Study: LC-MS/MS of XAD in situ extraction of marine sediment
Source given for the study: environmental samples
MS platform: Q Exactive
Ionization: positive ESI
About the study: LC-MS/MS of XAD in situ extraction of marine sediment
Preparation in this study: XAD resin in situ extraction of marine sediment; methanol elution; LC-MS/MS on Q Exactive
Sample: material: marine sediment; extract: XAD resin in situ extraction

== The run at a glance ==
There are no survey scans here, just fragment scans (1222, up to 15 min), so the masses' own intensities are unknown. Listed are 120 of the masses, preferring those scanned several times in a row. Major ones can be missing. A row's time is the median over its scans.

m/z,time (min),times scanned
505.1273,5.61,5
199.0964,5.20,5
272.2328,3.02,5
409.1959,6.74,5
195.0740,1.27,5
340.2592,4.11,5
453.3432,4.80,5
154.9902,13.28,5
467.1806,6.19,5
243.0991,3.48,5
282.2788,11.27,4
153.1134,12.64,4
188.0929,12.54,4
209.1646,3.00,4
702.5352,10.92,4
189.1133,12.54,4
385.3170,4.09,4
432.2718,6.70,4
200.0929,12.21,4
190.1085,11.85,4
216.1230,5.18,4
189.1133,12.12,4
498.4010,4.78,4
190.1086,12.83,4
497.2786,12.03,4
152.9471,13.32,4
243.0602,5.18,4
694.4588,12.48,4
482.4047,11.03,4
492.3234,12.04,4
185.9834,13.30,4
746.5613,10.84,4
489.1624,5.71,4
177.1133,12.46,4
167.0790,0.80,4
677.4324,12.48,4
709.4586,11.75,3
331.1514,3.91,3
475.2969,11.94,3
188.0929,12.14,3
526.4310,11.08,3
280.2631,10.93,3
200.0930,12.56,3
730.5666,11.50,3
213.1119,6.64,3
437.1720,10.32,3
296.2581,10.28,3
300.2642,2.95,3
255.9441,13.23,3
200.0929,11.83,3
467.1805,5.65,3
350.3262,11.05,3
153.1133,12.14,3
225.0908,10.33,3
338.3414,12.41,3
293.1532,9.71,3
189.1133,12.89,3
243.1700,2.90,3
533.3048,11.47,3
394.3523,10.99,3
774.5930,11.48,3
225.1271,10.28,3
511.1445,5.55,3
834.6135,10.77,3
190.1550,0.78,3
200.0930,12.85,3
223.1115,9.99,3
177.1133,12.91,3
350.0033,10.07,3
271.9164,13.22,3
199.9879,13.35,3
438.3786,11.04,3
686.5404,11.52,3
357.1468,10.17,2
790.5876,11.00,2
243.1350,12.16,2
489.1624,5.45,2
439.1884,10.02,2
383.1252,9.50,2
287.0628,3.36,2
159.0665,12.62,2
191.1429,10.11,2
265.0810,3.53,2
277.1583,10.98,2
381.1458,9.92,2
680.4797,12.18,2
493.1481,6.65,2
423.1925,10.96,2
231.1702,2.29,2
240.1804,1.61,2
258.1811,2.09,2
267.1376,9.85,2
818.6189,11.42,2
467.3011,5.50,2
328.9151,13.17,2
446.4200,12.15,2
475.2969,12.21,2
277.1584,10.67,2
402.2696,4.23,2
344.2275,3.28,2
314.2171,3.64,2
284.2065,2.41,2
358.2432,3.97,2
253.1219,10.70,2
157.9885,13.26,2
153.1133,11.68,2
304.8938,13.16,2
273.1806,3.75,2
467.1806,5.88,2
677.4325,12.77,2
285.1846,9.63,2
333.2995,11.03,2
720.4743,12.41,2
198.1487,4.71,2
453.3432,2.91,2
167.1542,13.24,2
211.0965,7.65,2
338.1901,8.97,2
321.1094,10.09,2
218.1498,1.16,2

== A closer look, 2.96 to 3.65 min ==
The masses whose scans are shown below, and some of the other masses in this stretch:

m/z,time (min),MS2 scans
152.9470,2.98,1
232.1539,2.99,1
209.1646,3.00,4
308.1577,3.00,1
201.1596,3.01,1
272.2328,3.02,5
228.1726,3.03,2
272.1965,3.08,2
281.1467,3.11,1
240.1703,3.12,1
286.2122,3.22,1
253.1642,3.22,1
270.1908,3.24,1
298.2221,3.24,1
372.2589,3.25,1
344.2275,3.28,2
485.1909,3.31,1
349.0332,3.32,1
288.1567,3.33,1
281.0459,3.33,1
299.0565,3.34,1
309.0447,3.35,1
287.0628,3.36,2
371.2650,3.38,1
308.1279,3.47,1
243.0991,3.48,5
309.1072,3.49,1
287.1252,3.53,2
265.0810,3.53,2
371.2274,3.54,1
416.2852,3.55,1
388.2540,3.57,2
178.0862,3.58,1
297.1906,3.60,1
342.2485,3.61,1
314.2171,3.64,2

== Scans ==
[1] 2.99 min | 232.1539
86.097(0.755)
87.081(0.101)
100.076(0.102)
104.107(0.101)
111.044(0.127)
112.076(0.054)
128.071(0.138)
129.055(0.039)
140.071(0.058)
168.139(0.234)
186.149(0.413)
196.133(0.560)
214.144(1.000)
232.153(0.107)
Ion formula C11H22NO4+; adduct and structure open.
Fragment ions: m/z 86.097 C5H12N+ (C6H10O4 lost); m/z 87.081 C5H11O+ (C6H11NO3 lost); m/z 100.076 C5H10NO+ (C6H12O3 lost); m/z 104.107 C5H14NO+ (C6H8O3 lost); m/z 111.044 C6H7O2+; m/z 112.076 C6H10NO+ (C5H12O3 lost); m/z 128.071 C6H10NO2+ (C5H12O2 lost); m/z 168.139 C10H18NO+ (CH2O2 + H2O lost); m/z 186.149 C10H20NO2+ (CH2O2 lost); m/z 196.133 C11H18NO2+ (2 H2O lost); m/z 214.144 C11H20NO3+ (H2O lost); m/z 232.153 C11H22NO4+ precursor

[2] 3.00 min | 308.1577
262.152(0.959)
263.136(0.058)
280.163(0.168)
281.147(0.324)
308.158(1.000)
Tentative composition C13H23N3NaO4+.
Fragment ions: m/z 262.152 C12H21N3NaO2+ (CH2O2 lost); m/z 263.136 C12H20N2NaO3+ (CH3NO lost); m/z 308.158 C13H23N3NaO4+ precursor

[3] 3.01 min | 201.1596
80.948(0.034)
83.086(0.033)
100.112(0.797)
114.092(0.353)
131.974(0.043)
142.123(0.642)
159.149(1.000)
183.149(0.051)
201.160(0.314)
C10H20N2O2, seen as [M+H]+. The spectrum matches N,n'-diacetyl-1,6-diaminohexane, CC(=O)NCCCCCCNC(C)=O (MSI level 2). Compound class: Carboxylic acids and derivatives.
Fragment ions: m/z 83.086 C6H11+ (C4H10N2O2 lost); m/z 100.112 C6H14N+ (C4H7NO2 lost); m/z 142.123 C8H16NO+ (*CCCCCCNC(C)=O); m/z 159.149 C8H19N2O+ (C2H2O lost); m/z 183.149 C10H19N2O+ (H2O lost); m/z 201.160 C10H21N2O2+ precursor

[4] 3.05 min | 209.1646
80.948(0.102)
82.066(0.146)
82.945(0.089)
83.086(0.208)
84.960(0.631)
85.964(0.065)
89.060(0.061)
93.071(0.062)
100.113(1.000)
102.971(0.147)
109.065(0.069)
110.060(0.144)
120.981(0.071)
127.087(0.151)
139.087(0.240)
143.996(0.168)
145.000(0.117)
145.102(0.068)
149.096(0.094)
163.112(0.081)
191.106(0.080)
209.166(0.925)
Tentative composition C12H21N2O+. A better scan would help confirm this.
Fragment ions: m/z 82.066 C5H8N+ (C7H13NO lost); m/z 83.086 C6H11+ (C6H10N2O lost); m/z 93.071 C7H9+ (C5H12N2O lost); m/z 100.113 C6H14N+ (C6H7NO lost); m/z 109.065 C7H9O+ (C5H12N2 lost); m/z 110.060 C6H8NO+ (C6H13N lost); m/z 127.087 C6H11N2O+ (C6H10 lost); m/z 139.087 C7H11N2O+ (C5H10 lost); m/z 145.102 C11H13+; m/z 149.096 C10H13O+ (C2H8N2 lost); m/z 163.112 C11H15O+ (CH6N2 lost); m/z 209.166 C12H21N2O+ precursor

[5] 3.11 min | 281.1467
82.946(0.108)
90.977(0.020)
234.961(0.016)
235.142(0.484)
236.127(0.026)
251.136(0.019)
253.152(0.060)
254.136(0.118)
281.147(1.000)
Tentative composition C12H22N2NaO4+.
Fragment ions: m/z 235.142 C11H20N2NaO2+ (CH2O2 lost); m/z 236.127 C11H19NNaO3+ (CH3NO lost); m/z 253.152 C11H22N2NaO3+ (CO lost); m/z 254.136 C11H21NNaO4+ (HCN lost); m/z 281.147 C12H22N2NaO4+ precursor

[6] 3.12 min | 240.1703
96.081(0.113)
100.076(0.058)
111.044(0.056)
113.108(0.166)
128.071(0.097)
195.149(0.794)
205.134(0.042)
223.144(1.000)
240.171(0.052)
Ion formula C12H22N3O2+; adduct and structure open.
Possible structures for C12H21N3O2 [M+H]+ (probability): 15% N#CCCCCCNC(=O)CCCCC(N)=O (in silico); 85% not listed
Fragment ions: m/z 96.081 C6H10N+ (C6H12N2O2 lost); m/z 100.076 C5H10NO+ (C7H12N2O lost); m/z 111.044 C6H7O2+ (C6H15N3 lost); m/z 113.108 C6H13N2+ (C6H9NO2 lost); m/z 128.071 C6H10NO2+ (C6H12N2 lost); m/z 195.149 C11H19N2O+ (CH3NO lost); m/z 205.134 C12H17N2O+ (H2O + NH3 lost); m/z 223.144 C12H19N2O2+ (NH3 lost); m/z 240.171 C12H22N3O2+ precursor

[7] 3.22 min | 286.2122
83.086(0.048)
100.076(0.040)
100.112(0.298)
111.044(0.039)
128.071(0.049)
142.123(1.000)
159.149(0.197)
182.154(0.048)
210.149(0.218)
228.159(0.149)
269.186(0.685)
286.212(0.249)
C14H28N3O3+; most likely C14H27N3O3 as [M+H]+. No structure assigned.
Possible structures for C14H27N3O3 [M+H]+ (probability): 19% CC(=O)NCCCCCCNC(=O)CCCCC(N)=O (in silico); 81% not listed
Fragment ions: m/z 83.086 C6H11+; m/z 100.076 C5H10NO+ (C9H18N2O2 lost); m/z 100.112 C6H14N+ (C8H14N2O3 lost); m/z 128.071 C6H10NO2+ (C8H18N2O lost); m/z 142.123 C8H16NO+ (C6H12N2O2 lost); m/z 159.149 C8H19N2O+ (C6H9NO2 lost); m/z 182.154 C11H20NO+ (C3H8N2O2 lost); m/z 210.149 C12H20NO2+ (C2H8N2O lost); m/z 228.159 C12H22NO3+ (C2H6N2 lost); m/z 269.186 C14H25N2O3+ (NH3 lost); m/z 286.212 C14H28N3O3+ precursor

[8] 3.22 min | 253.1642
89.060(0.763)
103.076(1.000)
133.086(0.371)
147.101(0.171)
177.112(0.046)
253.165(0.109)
Ion formula C11H25O6+; adduct and structure open. Likely class: Organooxygen compounds.
Fragment ions: m/z 89.060 C4H9O2+ (C7H16O4 lost); m/z 103.076 C5H11O2+ (C6H14O4 lost); m/z 133.086 C6H13O3+ (C5H12O3 lost); m/z 147.101 C7H15O3+ (C4H10O3 lost); m/z 177.112 C8H17O4+ (C3H8O2 lost); m/z 253.165 C11H25O6+ precursor

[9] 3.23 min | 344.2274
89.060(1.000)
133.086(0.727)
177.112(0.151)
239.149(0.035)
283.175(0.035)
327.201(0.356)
heptaethylene glycol, OCCOCCOCCOCCOCCOCCOCCO; C14H30O8, [M+NH4]+. No standard was run. Likely class: Organooxygen compounds.
Possible structures for C14H30O8 [M+NH4]+ (probability): 96% heptaethylene glycol, OCCOCCOCCOCCOCCOCCOCCO; 4% not listed
Fragment ions: m/z 89.060 C4H9O2+ (*CCOCCO); m/z 133.086 C6H13O3+ (*CCOCCOCCO); m/z 177.112 C8H17O4+ (*CCOCCOCCOCCO)

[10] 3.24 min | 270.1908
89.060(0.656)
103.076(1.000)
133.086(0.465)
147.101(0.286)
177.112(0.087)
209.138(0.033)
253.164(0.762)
2,5,8,11,14-Pentaoxahexadecan-16-ol, COCCOCCOCCOCCOCCO; C11H24O6, [M+NH4]+. No standard was run. Likely class: Organooxygen compounds.
Possible structures for C11H24O6 [M+NH4]+ (probability): 95% 2,5,8,11,14-Pentaoxahexadecan-16-ol, COCCOCCOCCOCCOCCO; 5% not listed
Fragment ions: m/z 89.060 C4H9O2+; m/z 103.076 C5H11O2+ (*CCOCCOC); m/z 133.086 C6H13O3+; m/z 147.101 C7H15O3+ (*CCOCCOCCOC); m/z 177.112 C8H17O4+; m/z 253.164 C11H25O6+ (NH3 lost)

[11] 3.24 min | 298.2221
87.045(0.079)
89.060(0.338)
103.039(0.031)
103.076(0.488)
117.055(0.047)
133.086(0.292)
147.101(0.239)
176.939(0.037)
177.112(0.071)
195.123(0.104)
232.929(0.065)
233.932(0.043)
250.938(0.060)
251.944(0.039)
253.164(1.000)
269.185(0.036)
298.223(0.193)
C13H32NO6+; most likely C13H28O6 as [M+NH4]+. No structure assigned.
Fragment ions: m/z 87.045 C4H7O2+; m/z 89.060 C4H9O2+; m/z 103.076 C5H11O2+; m/z 117.055 C5H9O3+; m/z 133.086 C6H13O3+; m/z 147.101 C7H15O3+; m/z 195.123 C8H19O5+ (C5H13NO lost); m/z 253.164 C11H25O6+ (C2H7N lost); m/z 298.223 C13H32NO6+ precursor

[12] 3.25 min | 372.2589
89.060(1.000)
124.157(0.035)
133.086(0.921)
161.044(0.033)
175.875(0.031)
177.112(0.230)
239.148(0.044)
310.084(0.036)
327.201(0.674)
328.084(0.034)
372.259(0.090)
C16H38NO8+; most likely C16H34O8 as [M+NH4]+. No structure assigned. Likely class: Organooxygen compounds.
Possible structures for C16H34O8 [M+NH4]+ (probability): 20% CCOCCOCCOCCOCCOCCOCCOCCO; 80% not listed
Fragment ions: m/z 89.060 C4H9O2+; m/z 133.086 C6H13O3+; m/z 177.112 C8H17O4+; m/z 372.259 C16H38NO8+ precursor

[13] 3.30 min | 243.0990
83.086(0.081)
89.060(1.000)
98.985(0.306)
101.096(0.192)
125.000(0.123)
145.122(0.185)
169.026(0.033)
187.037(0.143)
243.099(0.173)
[M+H]+ of C8H19O6P; best candidate, uncertain: 2-(2-butoxyethoxy)ethyl dihydrogen phosphate, CCCCOCCOCCOP(=O)(O)O. Likely class: Organic phosphoric acids and derivatives.
Possible structures for C8H19O6P [M+H]+ (probability): 67% 2-(2-butoxyethoxy)ethyl dihydrogen phosphate, CCCCOCCOCCOP(=O)(O)O; 33% not listed
Fragment ions: m/z 83.086 C6H11+; m/z 89.060 C4H9O2+ (C4H11O4P lost); m/z 98.985 H4O4P+ (C8H16O2 lost); m/z 101.096 C6H13O+ (C2H7O5P lost); m/z 125.000 C2H6O4P+ (C6H14O2 lost); m/z 145.122 C8H17O2+ (H3PO4 lost); m/z 187.037 C4H12O6P+ (C4H8 lost); m/z 243.099 C8H20O6P+ precursor

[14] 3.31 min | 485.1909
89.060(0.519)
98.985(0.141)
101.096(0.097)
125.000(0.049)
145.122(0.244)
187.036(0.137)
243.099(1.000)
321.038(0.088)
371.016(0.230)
[2M+H]+ of C8H19O6P; best candidate, uncertain: 2-(2-butoxyethoxy)ethyl dihydrogen phosphate, CCCCOCCOCCOP(=O)(O)O. Likely class: Organic phosphoric acids and derivatives. This ion alone may not settle the call.
Fragment ions: m/z 89.060 C4H9O2+; m/z 98.985 H4O4P+; m/z 101.096 C6H13O+; m/z 125.000 C2H6O4P+; m/z 145.122 C8H17O2+; m/z 187.036 C4H12O6P+; m/z 243.099 C8H20O6P+

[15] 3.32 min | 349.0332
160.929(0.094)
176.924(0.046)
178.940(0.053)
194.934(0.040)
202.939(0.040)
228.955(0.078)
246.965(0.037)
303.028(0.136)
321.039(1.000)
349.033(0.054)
Losses from the precursor: CO to 321.039, CH2O2 to 303.028.

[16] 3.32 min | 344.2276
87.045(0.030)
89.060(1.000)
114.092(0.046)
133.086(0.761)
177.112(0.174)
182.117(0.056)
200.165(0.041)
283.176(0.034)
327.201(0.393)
heptaethylene glycol, OCCOCCOCCOCCOCCOCCOCCO; C14H30O8, [M+NH4]+. No standard was run. Likely class: Organooxygen compounds.
Possible structures for C14H30O8 [M+NH4]+ (probability): 95% heptaethylene glycol, OCCOCCOCCOCCOCCOCCOCCO; 5% not listed
Fragment ions: m/z 89.060 C4H9O2+ (*CCOCCO); m/z 133.086 C6H13O3+ (*CCOCCOCCO); m/z 177.112 C8H17O4+ (*CCOCCOCCOCCO); m/z 182.117 C10H16NO2+; m/z 200.165 C11H22NO2+

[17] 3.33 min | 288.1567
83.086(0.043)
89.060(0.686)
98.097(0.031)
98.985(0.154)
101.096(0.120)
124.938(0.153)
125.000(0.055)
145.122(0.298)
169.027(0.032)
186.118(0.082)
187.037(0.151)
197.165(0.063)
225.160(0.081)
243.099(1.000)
Losses from the precursor: C2H7N to 243.099. Fragments with one fitting formula: 145.122 C8H17O2+, 101.096 C6H13O+, 89.060 C4H9O2+. Often a marker: 89.060 (polyethylene glycol unit); isomers are possible.

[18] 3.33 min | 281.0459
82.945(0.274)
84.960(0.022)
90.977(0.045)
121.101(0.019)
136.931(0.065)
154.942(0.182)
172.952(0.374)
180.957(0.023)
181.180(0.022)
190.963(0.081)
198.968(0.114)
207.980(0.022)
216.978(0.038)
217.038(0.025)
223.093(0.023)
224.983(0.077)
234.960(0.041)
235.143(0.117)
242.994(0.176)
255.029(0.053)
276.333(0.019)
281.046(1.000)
Likely inorganic or metal-containing ion.

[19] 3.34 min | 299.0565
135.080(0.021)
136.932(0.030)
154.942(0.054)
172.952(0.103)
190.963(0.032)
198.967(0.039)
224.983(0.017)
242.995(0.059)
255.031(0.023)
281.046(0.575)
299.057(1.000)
Losses from the precursor: H2O to 281.046, C4H8 to 242.995.

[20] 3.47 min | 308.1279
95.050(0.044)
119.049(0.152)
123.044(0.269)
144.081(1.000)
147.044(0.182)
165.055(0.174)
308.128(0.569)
C19H18NO3+; most likely C19H17NO3 as [M+H]+. No structure assigned.
Fragment ions: m/z 95.050 C6H7O+; m/z 119.049 C8H7O+ (C11H11NO2 lost); m/z 123.044 C7H7O2+ (C12H11NO lost); m/z 144.081 C10H10N+ (C9H8O3 lost); m/z 147.044 C9H7O2+ (C10H11NO lost); m/z 165.055 C9H9O3+ (C10H9N lost); m/z 308.128 C19H18NO3+ precursor

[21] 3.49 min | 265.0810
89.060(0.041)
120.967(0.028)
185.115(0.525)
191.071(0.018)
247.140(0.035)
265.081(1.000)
Comes out with scan 13, and together they fit one molecule, C8H19O6P, as [M+H]+ there and [M+Na]+ here. That would make the ion C8H19NaO6P+.
Possible structures for C8H19O6P [M+Na]+ (probability): 37% 2-(2-butoxyethoxy)ethyl dihydrogen phosphate, CCCCOCCOCCOP(=O)(O)O; 63% not listed
Fragment ions: m/z 89.060 C4H9O2+ (C4H10NaO4P lost); m/z 185.115 C8H18NaO3+ (HPO3 lost); m/z 265.081 C8H19NaO6P+ precursor

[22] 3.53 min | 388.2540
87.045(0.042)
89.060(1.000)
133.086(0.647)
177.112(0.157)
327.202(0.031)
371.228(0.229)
Octaethylene glycol, OCCOCCOCCOCCOCCOCCOCCOCCO or a close isomer (C16H34O9, [M+NH4]+). Likely class: Organooxygen compounds.
Possible structures for C16H34O9 [M+NH4]+ (probability): 46% Octaethylene glycol, OCCOCCOCCOCCOCCOCCOCCOCCO; 54% not listed
Fragment ions: m/z 87.045 C4H7O2+; m/z 89.060 C4H9O2+; m/z 133.086 C6H13O3+; m/z 177.112 C8H17O4+; m/z 371.228 C16H35O9+ (NH3 lost)

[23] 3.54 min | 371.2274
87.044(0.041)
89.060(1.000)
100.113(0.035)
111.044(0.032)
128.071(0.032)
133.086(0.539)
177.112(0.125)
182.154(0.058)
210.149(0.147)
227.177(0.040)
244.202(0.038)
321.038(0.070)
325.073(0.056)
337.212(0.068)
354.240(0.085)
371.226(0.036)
Appears at about the same time as scan 22, and the two masses fit one molecule, C16H34O9, as [M+NH4]+ there and [M+H]+ here. [M+H]+ of C16H34O9; best candidate, uncertain: Octaethylene glycol, OCCOCCOCCOCCOCCOCCOCCOCCO. This ion alone may not settle the call.
Fragment ions: m/z 87.044 C4H7O2+; m/z 89.060 C4H9O2+; m/z 133.086 C6H13O3+; m/z 177.112 C8H17O4+ (C8H18O5 lost); m/z 371.226 C16H35O9+ precursor

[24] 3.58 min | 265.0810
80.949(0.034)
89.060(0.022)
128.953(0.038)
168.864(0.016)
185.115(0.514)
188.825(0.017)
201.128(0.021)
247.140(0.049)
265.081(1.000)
This mass peaks at the same time as that of scan 13, and the two masses fit one molecule, C8H19O6P, as [M+H]+ there and [M+Na]+ here. The ion is then C8H19NaO6P+.
Possible structures for C8H19O6P [M+Na]+ (probability): 37% 2-(2-butoxyethoxy)ethyl dihydrogen phosphate, CCCCOCCOCCOP(=O)(O)O; 63% not listed
Fragment ions: m/z 89.060 C4H9O2+ (C4H10NaO4P lost); m/z 185.115 C8H18NaO3+ (HPO3 lost); m/z 265.081 C8H19NaO6P+ precursor

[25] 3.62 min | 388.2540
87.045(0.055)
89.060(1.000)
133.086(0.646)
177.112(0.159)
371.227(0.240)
Octaethylene glycol, OCCOCCOCCOCCOCCOCCOCCOCCO or a close isomer (C16H34O9, [M+NH4]+). Likely class: Organooxygen compounds.
Possible structures for C16H34O9 [M+NH4]+ (probability): 45% Octaethylene glycol, OCCOCCOCCOCCOCCOCCOCCOCCO; 55% not listed
Fragment ions: m/z 87.045 C4H7O2+; m/z 89.060 C4H9O2+; m/z 133.086 C6H13O3+; m/z 177.112 C8H17O4+

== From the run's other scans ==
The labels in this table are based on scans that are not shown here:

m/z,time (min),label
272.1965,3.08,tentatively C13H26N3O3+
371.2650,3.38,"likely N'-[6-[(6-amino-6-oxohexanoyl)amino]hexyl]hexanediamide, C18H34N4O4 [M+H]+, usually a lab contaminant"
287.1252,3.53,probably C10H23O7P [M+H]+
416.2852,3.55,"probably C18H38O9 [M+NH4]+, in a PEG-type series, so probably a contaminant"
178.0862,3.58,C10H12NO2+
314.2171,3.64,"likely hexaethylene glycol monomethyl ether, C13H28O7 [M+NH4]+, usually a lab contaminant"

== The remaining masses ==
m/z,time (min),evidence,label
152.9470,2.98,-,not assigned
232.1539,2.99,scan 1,C11H22NO4+
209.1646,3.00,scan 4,tentatively C12H21N2O+
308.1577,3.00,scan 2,tentatively C13H23N3NaO4+
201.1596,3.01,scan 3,"putatively N,n'-diacetyl-1,6-diaminohexane, C10H20N2O2 [M+H]+"
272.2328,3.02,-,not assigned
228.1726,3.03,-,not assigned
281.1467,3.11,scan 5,tentatively C12H22N2NaO4+
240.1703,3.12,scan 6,C12H22N3O2+
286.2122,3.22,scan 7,probably C14H27N3O3 [M+H]+
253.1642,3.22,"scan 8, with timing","probably [M+H]+ of the molecule that gives 270.1908 (2,5,8,11,14-Pentaoxahexadecan-16-ol), usually a lab contaminant"
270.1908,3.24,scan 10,"2,5,8,11,14-Pentaoxahexadecan-16-ol, C11H24O6 [M+NH4]+, usually a lab contaminant"
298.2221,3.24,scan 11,probably C13H28O6 [M+NH4]+
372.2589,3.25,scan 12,"probably C16H34O8 [M+NH4]+, in a PEG-type series, so probably a contaminant"
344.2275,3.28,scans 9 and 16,"heptaethylene glycol, C14H30O8 [M+NH4]+, usually a lab contaminant"
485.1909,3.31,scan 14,"tentatively 2-(2-butoxyethoxy)ethyl dihydrogen phosphate, C8H19O6P [2M+H]+, usually a lab contaminant"
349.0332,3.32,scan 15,not assigned
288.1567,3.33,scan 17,not assigned
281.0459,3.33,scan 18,probably an inorganic or metal-containing ion
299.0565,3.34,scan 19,not assigned
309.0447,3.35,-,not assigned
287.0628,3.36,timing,"probably [M+2Na-H]+ of the molecule that gives 485.1909 (tentatively 2-(2-butoxyethoxy)ethyl dihydrogen phosphate), usually a lab contaminant"
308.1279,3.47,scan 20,probably C19H17NO3 [M+H]+
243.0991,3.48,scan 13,"tentatively 2-(2-butoxyethoxy)ethyl dihydrogen phosphate, C8H19O6P [M+H]+, usually a lab contaminant"
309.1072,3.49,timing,probably [M+Na]+ of the molecule that gives 287.1252 (C10H23O7P)
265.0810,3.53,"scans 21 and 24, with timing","probably [M+Na]+ of the molecule that gives 243.0991 (tentatively 2-(2-butoxyethoxy)ethyl dihydrogen phosphate), usually a lab contaminant"
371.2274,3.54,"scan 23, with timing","probably [M+H]+ of the molecule that gives 388.2540 (Octaethylene glycol or an isomer), usually a lab contaminant"
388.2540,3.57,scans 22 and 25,"Octaethylene glycol or an isomer, C16H34O9 [M+NH4]+, usually a lab contaminant"
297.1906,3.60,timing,"probably [M+H]+ of the molecule that gives 314.2171 (likely hexaethylene glycol monomethyl ether), usually a lab contaminant"
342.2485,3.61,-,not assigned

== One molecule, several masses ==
- At 3.24 min, 2 masses probably come from one molecule, 2,5,8,11,14-Pentaoxahexadecan-16-ol (C11H24O6), usually a lab contaminant: 270.1908 [M+NH4]+ and 253.1642 [M+H]+.
- At 3.31 min, 2 masses probably come from one molecule, tentatively 2-(2-butoxyethoxy)ethyl dihydrogen phosphate (C8H19O6P), usually a lab contaminant: 485.1909 [2M+H]+ and 287.0628 [M+2Na-H]+.
- At 3.48 min, 2 masses probably come from one molecule, tentatively 2-(2-butoxyethoxy)ethyl dihydrogen phosphate (C8H19O6P), usually a lab contaminant: 243.0991 [M+H]+ and 265.0810 [M+Na]+.
- At 3.53 min, 2 masses probably come from one molecule, C10H23O7P: 287.1252 [M+H]+ and 309.1072 [M+Na]+.
- At 3.57 min, 2 masses probably come from one molecule, Octaethylene glycol or an isomer (C16H34O9), usually a lab contaminant: 388.2540 [M+NH4]+ and 371.2274 [M+H]+.
- At 3.64 min, 2 masses probably come from one molecule, likely hexaethylene glycol monomethyl ether (C13H28O7), usually a lab contaminant: 314.2171 [M+NH4]+ and 297.1906 [M+H]+.